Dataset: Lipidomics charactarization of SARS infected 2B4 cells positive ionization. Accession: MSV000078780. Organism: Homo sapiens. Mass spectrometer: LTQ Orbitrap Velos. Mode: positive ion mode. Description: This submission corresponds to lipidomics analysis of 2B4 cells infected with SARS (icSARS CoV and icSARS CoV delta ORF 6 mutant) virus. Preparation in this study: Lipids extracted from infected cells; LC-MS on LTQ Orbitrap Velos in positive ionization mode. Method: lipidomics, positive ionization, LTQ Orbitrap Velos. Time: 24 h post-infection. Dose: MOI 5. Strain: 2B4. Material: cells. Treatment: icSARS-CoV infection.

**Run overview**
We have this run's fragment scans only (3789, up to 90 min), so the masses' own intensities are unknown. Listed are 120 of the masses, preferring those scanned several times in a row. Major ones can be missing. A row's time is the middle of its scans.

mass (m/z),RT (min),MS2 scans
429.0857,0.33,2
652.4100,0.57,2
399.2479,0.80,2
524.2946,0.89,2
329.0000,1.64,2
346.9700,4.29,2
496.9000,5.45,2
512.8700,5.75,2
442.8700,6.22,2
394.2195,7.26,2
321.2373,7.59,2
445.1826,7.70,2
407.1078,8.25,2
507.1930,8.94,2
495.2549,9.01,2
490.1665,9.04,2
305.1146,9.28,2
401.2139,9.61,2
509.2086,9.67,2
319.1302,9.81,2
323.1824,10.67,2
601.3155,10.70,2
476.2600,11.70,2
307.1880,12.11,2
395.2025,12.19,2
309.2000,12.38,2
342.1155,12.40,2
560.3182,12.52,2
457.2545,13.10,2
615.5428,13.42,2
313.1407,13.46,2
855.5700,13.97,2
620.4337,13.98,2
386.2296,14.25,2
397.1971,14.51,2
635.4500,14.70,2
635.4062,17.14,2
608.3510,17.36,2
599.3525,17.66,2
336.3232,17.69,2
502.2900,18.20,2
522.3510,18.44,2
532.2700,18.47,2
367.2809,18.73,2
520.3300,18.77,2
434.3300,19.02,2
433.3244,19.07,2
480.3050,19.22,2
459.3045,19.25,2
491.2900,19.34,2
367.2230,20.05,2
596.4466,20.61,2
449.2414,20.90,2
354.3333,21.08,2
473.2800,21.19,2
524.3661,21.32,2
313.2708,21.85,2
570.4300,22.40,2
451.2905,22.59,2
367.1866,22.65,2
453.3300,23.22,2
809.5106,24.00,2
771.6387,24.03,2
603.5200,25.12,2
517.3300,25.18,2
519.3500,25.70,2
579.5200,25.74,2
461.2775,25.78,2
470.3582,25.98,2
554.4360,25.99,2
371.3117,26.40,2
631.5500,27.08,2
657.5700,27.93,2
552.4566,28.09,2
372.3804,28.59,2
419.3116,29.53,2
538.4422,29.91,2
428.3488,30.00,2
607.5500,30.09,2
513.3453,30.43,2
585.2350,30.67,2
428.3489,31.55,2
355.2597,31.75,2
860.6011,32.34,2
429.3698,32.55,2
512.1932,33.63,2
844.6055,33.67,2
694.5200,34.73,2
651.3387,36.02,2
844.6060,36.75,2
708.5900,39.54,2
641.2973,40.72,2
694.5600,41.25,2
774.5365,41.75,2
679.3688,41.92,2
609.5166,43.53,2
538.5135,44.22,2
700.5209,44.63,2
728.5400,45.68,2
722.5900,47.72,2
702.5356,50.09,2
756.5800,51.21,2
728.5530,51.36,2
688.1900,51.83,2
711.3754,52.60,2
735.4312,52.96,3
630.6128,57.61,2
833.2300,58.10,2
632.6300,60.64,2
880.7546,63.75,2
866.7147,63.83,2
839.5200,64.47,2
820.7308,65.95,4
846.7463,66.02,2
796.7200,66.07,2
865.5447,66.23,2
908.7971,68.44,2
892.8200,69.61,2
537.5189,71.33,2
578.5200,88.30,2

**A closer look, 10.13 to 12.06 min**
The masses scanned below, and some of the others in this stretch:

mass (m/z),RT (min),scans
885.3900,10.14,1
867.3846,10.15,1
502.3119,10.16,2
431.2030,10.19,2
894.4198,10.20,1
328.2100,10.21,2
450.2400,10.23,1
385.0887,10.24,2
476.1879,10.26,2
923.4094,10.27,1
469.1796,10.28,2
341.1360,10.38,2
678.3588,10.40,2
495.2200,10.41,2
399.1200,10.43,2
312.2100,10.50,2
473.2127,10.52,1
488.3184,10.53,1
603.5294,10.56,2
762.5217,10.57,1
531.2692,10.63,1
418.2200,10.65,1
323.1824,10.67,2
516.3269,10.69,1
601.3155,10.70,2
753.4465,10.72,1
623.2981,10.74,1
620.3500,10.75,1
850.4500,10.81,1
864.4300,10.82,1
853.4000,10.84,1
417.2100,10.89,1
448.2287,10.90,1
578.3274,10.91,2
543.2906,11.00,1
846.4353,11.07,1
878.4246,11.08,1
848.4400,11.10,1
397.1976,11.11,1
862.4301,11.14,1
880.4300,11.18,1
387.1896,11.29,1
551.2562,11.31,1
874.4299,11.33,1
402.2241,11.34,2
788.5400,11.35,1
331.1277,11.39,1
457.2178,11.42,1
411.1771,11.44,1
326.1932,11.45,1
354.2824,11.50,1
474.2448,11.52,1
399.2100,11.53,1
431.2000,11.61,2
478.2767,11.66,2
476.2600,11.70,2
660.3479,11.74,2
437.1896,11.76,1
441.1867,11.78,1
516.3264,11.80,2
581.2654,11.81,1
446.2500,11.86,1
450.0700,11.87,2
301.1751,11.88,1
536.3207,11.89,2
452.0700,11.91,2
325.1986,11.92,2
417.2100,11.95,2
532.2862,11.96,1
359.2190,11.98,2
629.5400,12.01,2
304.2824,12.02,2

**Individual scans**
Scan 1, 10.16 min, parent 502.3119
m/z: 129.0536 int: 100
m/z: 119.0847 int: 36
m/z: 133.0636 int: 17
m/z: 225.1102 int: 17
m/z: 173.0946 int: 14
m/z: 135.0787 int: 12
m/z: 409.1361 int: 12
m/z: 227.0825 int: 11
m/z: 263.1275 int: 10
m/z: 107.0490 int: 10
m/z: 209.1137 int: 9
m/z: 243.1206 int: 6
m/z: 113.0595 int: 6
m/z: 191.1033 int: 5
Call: Best ion formula, uncertain: C29H44NO6+. Estimated probability 0.55.
Peak assignments: 107.0490 C7H7O+; 113.0595 C6H9O2+; 119.0847 C9H11+; 129.0536 C6H9O3+; 133.0636 C9H9O+; 135.0787 C9H11O+; 173.0946 C12H13O+; 225.1102 C12H17O4+; 243.1206 C12H19O5+

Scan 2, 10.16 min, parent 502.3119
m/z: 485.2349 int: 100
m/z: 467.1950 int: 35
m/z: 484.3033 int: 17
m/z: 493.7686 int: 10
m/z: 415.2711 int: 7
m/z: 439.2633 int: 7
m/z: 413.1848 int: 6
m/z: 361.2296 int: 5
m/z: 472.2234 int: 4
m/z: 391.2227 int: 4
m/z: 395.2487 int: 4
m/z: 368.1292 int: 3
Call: Best ion formula, uncertain: C29H44NO6+. This scan alone may not settle the call. Some main peaks are unassigned, so the spectrum may be mixed.

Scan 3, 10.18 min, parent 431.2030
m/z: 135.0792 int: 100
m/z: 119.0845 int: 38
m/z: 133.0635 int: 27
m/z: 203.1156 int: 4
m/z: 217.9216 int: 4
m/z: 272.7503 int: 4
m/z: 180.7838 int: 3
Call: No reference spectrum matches. Candidate ion formulas, none certain: C24H31O7+ 0.76. The first would be C24H30O7 as [M+H]+. Assuming C24H31O7+: fragment formulas: 135.0792 C9H11O+, 133.0635 C9H9O+, 119.0845 C9H11+.

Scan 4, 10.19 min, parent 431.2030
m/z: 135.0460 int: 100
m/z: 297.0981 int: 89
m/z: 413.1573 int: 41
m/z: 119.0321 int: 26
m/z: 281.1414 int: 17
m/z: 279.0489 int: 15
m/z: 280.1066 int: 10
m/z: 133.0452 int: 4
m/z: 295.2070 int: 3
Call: Best ion formula, uncertain: C24H31O7+. This scan alone may not settle the call. Some main peaks are unassigned, so the spectrum may be mixed.

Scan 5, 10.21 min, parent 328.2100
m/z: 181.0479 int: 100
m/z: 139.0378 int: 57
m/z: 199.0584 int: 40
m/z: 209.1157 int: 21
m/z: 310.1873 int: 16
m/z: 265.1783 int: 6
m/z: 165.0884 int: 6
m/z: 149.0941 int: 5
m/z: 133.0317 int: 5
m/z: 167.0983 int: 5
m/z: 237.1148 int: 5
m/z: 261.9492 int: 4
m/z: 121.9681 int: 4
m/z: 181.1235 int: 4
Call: C17H30NO5+; most likely C17H26O5 as [M+NH4]+. No structure assigned. This scan alone may not settle the call. Estimated probability 0.70.
Peak assignments: 139.0378 C7H7O3+; 149.0941 C10H13O+; 199.0584 C9H11O5+; 209.1157 C12H17O3+; 265.1783 C16H25O3+ loss of CH5NO2

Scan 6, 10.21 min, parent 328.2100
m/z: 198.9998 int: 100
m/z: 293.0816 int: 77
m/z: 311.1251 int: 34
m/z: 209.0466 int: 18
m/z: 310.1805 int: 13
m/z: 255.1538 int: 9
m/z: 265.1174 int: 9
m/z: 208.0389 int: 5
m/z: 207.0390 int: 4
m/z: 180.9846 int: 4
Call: Best ion formula, uncertain: C17H30NO5+. This scan alone may not settle the call. Some main peaks are unassigned, so the spectrum may be mixed.

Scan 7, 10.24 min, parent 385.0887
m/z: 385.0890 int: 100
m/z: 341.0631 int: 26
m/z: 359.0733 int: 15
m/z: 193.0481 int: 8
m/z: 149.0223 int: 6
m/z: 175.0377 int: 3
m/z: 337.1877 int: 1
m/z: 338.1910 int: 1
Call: Best ion formula, uncertain: C20H17O8+. Estimated probability 0.87.
Peak assignments: 149.0223 C8H5O3+; 175.0377 C10H7O3+; 193.0481 C10H9O4+; 341.0631 C18H13O7+ loss of C2H4O; 359.0733 C18H15O8+ loss of C2H2; 385.0890 C20H17O8+ (precursor)

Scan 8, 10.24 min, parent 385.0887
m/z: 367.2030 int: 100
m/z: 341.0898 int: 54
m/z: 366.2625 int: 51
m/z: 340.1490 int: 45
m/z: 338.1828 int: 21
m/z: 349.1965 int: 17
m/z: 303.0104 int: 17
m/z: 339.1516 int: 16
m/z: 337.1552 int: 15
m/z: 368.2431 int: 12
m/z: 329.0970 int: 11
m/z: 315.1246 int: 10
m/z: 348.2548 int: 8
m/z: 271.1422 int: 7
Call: Best ion formula, uncertain: C20H17O8+. This scan alone may not settle the call. Some main peaks are unassigned, so the spectrum may be mixed.

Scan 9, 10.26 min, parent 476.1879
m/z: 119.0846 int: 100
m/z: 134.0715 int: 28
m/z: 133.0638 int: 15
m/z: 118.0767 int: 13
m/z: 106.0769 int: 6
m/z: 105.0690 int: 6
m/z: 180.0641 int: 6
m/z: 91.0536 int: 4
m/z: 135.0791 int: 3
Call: Best ion formula, uncertain: C24H30NO9+. This scan alone may not settle the call. Estimated probability 0.74.
Peak assignments: 105.0690 C8H9+; 118.0767 C9H10+•; 119.0846 C9H11+; 133.0638 C9H9O+; 134.0715 C9H10O+•; 180.0641 C9H10NO3+

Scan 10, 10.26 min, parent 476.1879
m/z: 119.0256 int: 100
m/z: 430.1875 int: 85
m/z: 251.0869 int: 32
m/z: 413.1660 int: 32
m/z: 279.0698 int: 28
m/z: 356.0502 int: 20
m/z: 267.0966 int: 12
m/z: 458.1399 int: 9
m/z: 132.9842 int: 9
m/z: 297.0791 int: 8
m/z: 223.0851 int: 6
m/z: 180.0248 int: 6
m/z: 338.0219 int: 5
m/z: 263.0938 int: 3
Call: Best ion formula, uncertain: C24H30NO9+. This scan alone may not settle the call.

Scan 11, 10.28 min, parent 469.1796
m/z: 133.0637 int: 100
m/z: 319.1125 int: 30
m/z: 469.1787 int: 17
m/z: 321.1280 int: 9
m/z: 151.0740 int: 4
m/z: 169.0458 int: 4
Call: C24H30NaO8+; most likely C24H30O8 as [M+Na]+. No structure assigned. Estimated probability 0.83.
Peak assignments: 133.0637 C9H9O+; 151.0740 C9H11O2+; 319.1125 C15H20NaO6+; 321.1280 C15H22NaO6+; 469.1787 C24H30NaO8+ (precursor)

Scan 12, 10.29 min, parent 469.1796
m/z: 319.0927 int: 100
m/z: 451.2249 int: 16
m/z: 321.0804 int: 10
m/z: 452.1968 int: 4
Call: C24H30NaO8+; most likely C24H30O8 as [M+Na]+. No structure assigned. This scan alone may not settle the call. Estimated probability 0.78.
Peak assignments: 319.0927 C18H16NaO4+

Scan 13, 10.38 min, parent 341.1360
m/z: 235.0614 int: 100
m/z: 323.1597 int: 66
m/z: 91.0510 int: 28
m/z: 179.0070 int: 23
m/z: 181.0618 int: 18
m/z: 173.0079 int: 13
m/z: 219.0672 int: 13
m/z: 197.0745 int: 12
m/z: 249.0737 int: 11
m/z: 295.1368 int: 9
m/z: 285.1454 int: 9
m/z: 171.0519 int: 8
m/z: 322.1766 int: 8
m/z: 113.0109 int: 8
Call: The ion is C20H21O5+. This scan alone may not settle the call. Some main peaks are unassigned, so the spectrum may be mixed.

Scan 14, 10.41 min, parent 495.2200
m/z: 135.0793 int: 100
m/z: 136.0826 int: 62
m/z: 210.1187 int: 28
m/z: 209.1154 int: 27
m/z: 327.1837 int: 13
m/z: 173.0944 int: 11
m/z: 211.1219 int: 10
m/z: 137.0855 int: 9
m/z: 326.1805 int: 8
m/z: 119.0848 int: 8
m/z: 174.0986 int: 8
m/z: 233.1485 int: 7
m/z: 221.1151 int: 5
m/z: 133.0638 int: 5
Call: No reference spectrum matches. No formula scored well. Small ions: 135.0793 C9H11O+, 119.0848 C9H11+.

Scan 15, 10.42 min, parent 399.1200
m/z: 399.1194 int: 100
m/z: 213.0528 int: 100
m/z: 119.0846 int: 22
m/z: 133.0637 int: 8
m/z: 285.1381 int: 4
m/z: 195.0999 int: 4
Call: Best ion formula, uncertain: C25H19O5+. Estimated probability 0.66. Likely class: Benzene and substituted derivatives.
Candidates for C25H18O5 [M+H]+, with the chance of each: 0.24 bis[4-(4-hydroxyphenoxy)phenyl]methanone, O=C(c1ccc(Oc2ccc(O)cc2)cc1)c1ccc(Oc2ccc(O)cc2)cc1; 0.09 bis[4-hydroxy-2-(4-hydroxyphenyl)phenyl]methanone, O=C(c1ccc(O)cc1-c1ccc(O)cc1)c1ccc(O)cc1-c1ccc(O)cc1; 0.07 bis[4-(3-hydroxyphenoxy)phenyl]methanone, O=C(c1ccc(Oc2cccc(O)c2)cc1)c1ccc(Oc2cccc(O)c2)cc1; 0.05 bis[4-(2-hydroxyphenoxy)phenyl]methanone, O=C(c1ccc(Oc2ccccc2O)cc1)c1ccc(Oc2ccccc2O)cc1; 0.04 bis[3-hydroxy-2-(4-hydroxyphenyl)phenyl]methanone, O=C(c1cccc(O)c1-c1ccc(O)cc1)c1cccc(O)c1-c1ccc(O)cc1; 0.51 none of these
Peak assignments: 119.0846 C9H11+; 133.0637 C9H9O+; 213.0528 C13H9O3+; 399.1194 C25H19O5+ (precursor)

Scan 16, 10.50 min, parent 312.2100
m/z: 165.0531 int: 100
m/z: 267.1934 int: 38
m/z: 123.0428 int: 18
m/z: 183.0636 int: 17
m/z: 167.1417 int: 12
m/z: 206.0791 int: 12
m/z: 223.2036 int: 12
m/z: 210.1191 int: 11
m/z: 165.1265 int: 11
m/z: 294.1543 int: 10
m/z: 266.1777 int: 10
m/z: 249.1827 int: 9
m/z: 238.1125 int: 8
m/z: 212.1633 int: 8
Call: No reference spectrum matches. No formula scored well. Small ions: 167.1417 C11H19O+, 165.1265 C11H17O+.

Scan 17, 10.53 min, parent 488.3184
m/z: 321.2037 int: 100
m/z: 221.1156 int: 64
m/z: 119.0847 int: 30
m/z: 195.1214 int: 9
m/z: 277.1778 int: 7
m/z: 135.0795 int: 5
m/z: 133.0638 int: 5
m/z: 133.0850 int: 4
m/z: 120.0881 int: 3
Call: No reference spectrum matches. No formula scored well. Small ions: 135.0795 C9H11O+, 119.0847 C9H11+.

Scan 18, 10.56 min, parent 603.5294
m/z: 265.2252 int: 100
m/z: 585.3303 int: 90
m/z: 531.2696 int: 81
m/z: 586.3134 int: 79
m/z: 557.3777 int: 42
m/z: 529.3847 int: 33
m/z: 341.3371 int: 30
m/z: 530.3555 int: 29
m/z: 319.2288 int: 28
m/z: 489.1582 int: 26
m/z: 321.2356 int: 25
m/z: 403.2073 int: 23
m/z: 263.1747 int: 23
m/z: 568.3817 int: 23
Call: Best ion formula, uncertain: C39H71O4+. Some main peaks are unassigned, so the spectrum may be mixed.

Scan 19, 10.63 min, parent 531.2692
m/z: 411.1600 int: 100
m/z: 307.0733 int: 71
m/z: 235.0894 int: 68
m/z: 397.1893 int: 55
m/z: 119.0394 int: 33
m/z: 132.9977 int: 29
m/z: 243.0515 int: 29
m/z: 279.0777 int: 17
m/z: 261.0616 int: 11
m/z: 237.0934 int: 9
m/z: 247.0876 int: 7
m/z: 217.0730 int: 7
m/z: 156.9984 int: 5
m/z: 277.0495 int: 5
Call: Best ion formula, uncertain: C33H39O6+. Another ion of the same compound would help confirm this. Some main peaks are unassigned, so the spectrum may be mixed.

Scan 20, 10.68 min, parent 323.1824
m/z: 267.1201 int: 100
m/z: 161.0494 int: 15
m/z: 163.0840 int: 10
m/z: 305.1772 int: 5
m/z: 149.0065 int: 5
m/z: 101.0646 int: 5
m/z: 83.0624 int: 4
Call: Best ion formula, uncertain: C18H27O5+. This scan alone may not settle the call. Estimated probability 0.80.
Peak assignments: 267.1201 C14H19O5+ loss of C4H8

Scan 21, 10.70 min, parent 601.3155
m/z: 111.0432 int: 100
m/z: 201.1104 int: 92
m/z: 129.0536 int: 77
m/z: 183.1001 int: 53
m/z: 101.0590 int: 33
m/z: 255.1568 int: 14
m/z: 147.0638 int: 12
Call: [M+H]+ of C30H48O12; probably (AA-BD)3 cyclic, O=C1CCCCC(=O)OCCCCOC(=O)CCCCC(=O)OCCCCOC(=O)CCCCC(=O)OCCCCO1 or a near isomer. Estimated probability 0.77.
Candidates for C30H48O12 [M+H]+, with the chance of each: 0.40 (AA-BD)3 cyclic, O=C1CCCCC(=O)OCCCCOC(=O)CCCCC(=O)OCCCCOC(=O)CCCCC(=O)OCCCCO1; 0.60 none of these
Peak assignments: 101.0590 C5H9O2+; 111.0432 C6H7O2+; 129.0536 C6H9O3+; 147.0638 C6H11O4+; 183.1001 C10H15O3+; 201.1104 C10H17O4+; 255.1568 C14H23O4+

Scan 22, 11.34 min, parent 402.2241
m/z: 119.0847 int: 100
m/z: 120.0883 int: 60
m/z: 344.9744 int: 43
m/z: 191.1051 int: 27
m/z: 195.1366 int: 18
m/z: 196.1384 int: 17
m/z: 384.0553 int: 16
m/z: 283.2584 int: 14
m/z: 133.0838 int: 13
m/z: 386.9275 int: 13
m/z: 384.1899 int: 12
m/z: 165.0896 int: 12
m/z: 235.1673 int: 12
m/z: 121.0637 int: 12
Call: C23H32NO5+; most likely C23H28O5 as [M+NH4]+. No structure assigned. Estimated probability 0.80.
Peak assignments: 119.0847 C9H11+; 121.0637 C8H9O+; 165.0896 C10H13O2+; 191.1051 C12H15O2+; 195.1366 C12H19O2+; 235.1673 C15H23O2+; 384.1899 C23H28O5+•

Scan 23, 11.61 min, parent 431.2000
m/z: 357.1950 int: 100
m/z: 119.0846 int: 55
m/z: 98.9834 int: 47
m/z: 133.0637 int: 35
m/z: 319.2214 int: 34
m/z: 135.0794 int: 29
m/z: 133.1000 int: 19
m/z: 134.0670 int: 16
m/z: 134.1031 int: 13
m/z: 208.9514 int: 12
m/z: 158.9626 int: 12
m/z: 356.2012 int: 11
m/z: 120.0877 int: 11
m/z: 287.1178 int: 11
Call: Best ion formula, uncertain: C22H32NaO7+. This scan alone may not settle the call.

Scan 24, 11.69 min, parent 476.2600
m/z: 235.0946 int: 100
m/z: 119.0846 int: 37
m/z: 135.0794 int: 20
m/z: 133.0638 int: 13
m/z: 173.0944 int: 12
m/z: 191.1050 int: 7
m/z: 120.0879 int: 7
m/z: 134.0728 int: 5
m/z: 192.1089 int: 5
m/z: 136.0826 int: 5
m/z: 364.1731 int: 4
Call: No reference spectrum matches. No formula scored well. Small ions: 135.0794 C9H11O+, 119.0846 C9H11+.

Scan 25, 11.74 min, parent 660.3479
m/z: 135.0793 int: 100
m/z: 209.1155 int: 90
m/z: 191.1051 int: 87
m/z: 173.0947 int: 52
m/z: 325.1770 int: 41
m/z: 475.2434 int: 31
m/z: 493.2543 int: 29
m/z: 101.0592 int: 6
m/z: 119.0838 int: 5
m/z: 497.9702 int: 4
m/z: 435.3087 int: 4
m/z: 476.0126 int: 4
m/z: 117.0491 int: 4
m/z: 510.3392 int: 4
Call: Likely CC(C)(c1ccc(OCC(O)CO)cc1)c1ccc(OCC(O)COc2ccc(C(C)(C)c3ccc(OCC4CO4)cc3)cc2)cc1 (C39H46O8, [M+NH4]+). Estimated probability 0.77. Likely class: Benzene and substituted derivatives.
Candidates for C39H46O8 [M+NH4]+, with the chance of each: 0.77 CC(C)(c1ccc(OCC(O)CO)cc1)c1ccc(OCC(O)COc2ccc(C(C)(C)c3ccc(OCC4CO4)cc3)cc2)cc1; 0.23 none of these
Peak assignments: 101.0592 C5H9O2+; 119.0838 C9H11+; 135.0793 C9H11O+; 173.0947 C12H13O+; 191.1051 C12H15O2+ (*C(C)(C)c1ccc(OCC2CO2)cc1); 209.1155 C12H17O3+ (*C(C)(C)c1ccc(OCC(O)CO)cc1); 325.1770 C21H25O3+; 475.2434 C30H35O5+; 493.2543 C30H37O6+

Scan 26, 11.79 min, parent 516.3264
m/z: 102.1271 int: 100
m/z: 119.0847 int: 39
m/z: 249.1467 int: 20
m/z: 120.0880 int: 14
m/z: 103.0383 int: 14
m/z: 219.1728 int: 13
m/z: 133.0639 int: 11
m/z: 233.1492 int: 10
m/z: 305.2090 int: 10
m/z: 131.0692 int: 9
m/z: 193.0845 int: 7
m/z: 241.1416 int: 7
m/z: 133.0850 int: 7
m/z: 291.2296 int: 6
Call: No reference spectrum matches. No formula scored well. Small ions: 133.0850 C6H13O3+, 131.0692 C6H11O3+, 119.0847 C9H11+, 103.0383 C4H7O3+, 102.1271 C6H16N+.

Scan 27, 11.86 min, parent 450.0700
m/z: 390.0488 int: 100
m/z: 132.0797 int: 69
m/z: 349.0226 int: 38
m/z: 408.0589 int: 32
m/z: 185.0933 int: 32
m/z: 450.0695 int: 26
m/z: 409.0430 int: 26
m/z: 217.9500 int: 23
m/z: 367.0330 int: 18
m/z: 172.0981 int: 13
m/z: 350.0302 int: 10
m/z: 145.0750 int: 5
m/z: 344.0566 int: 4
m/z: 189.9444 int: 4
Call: Tentatively CC(=O)OCCN(CCC#N)c1ccc(N=Nc2c(Cl)cc([N+](=O)[O-])cc2Cl)cc1 (C19H17Cl2N5O4, [M+H]+). Estimated probability 0.59.
Candidates for C19H17Cl2N5O4 [M+H]+, with the chance of each: 0.59 CC(=O)OCCN(CCC#N)c1ccc(N=Nc2c(Cl)cc([N+](=O)[O-])cc2Cl)cc1; 0.03 CC(=O)OC(C)N(c1ccc(N=Nc2c(Cl)cc([N+](=O)[O-])cc2Cl)cc1)C(C)C#N; 0.38 none of these
Peak assignments: 132.0797 C9H10N+; 145.0750 C9H9N2+; 172.0981 C11H12N2+•; 185.0933 C11H11N3+•; 217.9500 C6H2Cl2N3O2+; 349.0226 C15H11Cl2N4O2+; 367.0330 C15H13Cl2N4O3+ loss of C4H5NO; 390.0488 C17H14Cl2N5O2+ loss of C2H4O2; 408.0589 C17H16Cl2N5O3+ loss of C2H2O; 409.0430 C17H15Cl2N4O4+ loss of C2H3N; 450.0695 C19H18Cl2N5O4+ (precursor)

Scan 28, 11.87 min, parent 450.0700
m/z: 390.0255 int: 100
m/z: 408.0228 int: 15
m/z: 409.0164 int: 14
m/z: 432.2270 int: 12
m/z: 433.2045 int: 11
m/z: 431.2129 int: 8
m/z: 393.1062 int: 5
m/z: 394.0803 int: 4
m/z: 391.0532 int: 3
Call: Best ion formula, uncertain: C19H18Cl2N5O4+. This scan alone may not settle the call.

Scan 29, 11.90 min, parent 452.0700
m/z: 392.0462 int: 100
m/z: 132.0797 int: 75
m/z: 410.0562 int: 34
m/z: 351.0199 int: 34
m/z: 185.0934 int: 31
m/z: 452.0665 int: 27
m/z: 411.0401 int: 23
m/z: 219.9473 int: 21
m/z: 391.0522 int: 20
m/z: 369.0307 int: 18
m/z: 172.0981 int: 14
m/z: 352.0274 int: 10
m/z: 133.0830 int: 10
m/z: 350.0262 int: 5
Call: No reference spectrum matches. No formula scored well. Small ions: 132.0797 C9H10N+.

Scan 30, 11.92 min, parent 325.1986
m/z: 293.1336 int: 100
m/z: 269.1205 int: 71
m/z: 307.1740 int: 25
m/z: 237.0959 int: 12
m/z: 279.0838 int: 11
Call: Best ion formula, uncertain: C18H29O5+. This scan alone may not settle the call. Some main peaks are unassigned, so the spectrum may be mixed.

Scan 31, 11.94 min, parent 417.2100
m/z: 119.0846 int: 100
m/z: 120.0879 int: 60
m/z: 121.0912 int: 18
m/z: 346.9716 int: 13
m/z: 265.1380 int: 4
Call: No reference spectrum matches. Candidate ion formulas, none certain: C21H29N4O5+ 0.16. Small ions: 119.0846 C9H11+.

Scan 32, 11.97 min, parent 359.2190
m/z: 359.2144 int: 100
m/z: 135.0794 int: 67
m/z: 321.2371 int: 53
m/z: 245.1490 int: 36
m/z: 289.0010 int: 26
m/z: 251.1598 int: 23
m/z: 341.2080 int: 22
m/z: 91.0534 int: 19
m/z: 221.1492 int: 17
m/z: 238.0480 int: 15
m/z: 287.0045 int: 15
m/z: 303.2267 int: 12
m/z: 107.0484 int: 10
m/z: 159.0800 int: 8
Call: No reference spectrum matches. No formula scored well. Precursor loses H2O to 341.2080. Small ions: 135.0794 C9H11O+, 107.0484 C7H7O+, 91.0534 C7H7+. Often a marker: 91.0534 (benzyl or tropylium); isomers are possible.

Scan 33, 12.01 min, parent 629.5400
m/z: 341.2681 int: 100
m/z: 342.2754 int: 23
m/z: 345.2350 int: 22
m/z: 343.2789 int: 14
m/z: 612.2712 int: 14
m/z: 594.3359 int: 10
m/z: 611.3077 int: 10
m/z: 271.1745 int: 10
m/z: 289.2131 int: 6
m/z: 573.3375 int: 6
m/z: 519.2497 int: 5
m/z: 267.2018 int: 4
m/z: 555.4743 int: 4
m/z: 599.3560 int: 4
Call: The ion is C34H74N2NaO6+. Another ion of the same compound would help confirm this.

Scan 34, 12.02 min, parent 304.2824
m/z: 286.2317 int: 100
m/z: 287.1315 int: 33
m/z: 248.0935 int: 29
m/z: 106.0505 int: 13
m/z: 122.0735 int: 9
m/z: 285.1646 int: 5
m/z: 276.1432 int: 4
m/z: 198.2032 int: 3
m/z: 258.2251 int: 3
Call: The ion is C17H38NO3+. This scan alone may not settle the call. Some main peaks are unassigned, so the spectrum may be mixed.

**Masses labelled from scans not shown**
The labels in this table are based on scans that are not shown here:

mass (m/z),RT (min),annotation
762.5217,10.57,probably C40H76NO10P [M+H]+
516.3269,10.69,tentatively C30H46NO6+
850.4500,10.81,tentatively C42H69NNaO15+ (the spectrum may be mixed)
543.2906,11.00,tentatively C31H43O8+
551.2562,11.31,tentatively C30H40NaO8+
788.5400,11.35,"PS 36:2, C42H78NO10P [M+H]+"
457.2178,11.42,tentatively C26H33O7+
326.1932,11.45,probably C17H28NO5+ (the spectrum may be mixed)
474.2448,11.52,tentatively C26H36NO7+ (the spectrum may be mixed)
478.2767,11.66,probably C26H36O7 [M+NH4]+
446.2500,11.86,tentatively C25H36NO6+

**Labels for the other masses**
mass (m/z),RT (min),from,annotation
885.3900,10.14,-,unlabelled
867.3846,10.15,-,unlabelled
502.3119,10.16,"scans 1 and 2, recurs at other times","tentatively C29H44NO6+ (perhaps background, or a peak's tail)"
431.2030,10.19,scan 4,tentatively C24H31O7+ (the spectrum may be mixed)
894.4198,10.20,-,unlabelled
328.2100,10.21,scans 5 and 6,probably C17H26O5 [M+NH4]+
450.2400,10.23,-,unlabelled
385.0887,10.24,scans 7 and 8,tentatively C20H17O8+
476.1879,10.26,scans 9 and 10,tentatively C24H30NO9+
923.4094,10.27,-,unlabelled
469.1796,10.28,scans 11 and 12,probably C24H30O8 [M+Na]+
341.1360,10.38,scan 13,probably C20H21O5+ (the spectrum may be mixed)
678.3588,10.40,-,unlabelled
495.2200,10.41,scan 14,unlabelled
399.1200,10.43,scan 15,tentatively C25H19O5+
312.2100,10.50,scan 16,unlabelled
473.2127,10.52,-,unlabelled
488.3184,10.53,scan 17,unlabelled
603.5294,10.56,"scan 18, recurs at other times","tentatively C39H71O4+ (the spectrum may be mixed) (perhaps background, or a peak's tail)"
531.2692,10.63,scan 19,tentatively C33H39O6+ (the spectrum may be mixed)
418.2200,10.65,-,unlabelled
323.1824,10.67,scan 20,tentatively C18H27O5+
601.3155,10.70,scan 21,"likely (AA-BD)3 cyclic or an isomer, C30H48O12 [M+H]+, usually a lab contaminant"
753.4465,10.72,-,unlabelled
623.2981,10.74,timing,"probably [M+Na]+ of the molecule that gives 601.3155 (likely (AA-BD)3 cyclic or an isomer), usually a lab contaminant"
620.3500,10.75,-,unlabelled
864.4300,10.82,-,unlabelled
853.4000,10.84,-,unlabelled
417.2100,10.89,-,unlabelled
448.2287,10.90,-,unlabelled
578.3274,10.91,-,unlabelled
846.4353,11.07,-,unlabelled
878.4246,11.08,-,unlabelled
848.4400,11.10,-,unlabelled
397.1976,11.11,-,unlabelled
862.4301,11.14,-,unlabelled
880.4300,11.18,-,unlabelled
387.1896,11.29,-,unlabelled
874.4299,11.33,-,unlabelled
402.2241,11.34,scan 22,probably C23H28O5 [M+NH4]+
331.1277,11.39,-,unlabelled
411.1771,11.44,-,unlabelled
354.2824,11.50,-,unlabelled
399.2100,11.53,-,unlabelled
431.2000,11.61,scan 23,tentatively C22H32NaO7+
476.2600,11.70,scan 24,unlabelled
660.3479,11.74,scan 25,"likely CC(C)(c1ccc(OCC(O)CO)cc1)c1ccc(OCC(O)COc2ccc(C(C)(C)c3ccc(OCC4CO4)cc3)cc2)cc1, C39H46O8 [M+NH4]+, usually a lab contaminant"
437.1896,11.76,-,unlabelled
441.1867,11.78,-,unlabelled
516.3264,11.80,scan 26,unlabelled
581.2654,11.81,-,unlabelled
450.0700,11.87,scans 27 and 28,"tentatively CC(=O)OCCN(CCC#N)c1ccc(N=Nc2c(Cl)cc([N+](=O)[O-])cc2Cl)cc1, C19H17Cl2N5O4 [M+H]+"
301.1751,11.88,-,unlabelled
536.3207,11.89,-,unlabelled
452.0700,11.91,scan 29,unlabelled
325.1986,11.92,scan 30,tentatively C18H29O5+ (the spectrum may be mixed)
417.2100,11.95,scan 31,unlabelled
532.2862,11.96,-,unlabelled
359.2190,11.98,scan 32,unlabelled
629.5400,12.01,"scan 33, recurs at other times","probably C34H74N2NaO6+ (perhaps background, or a peak's tail)"
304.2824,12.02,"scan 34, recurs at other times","probably C17H38NO3+ (the spectrum may be mixed) (perhaps background, or a peak's tail)"

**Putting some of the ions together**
- At 10.70 min, 2 masses probably come from one molecule, likely (AA-BD)3 cyclic or an isomer (C30H48O12), usually a lab contaminant: 601.3155 [M+H]+ and 623.2981 [M+Na]+.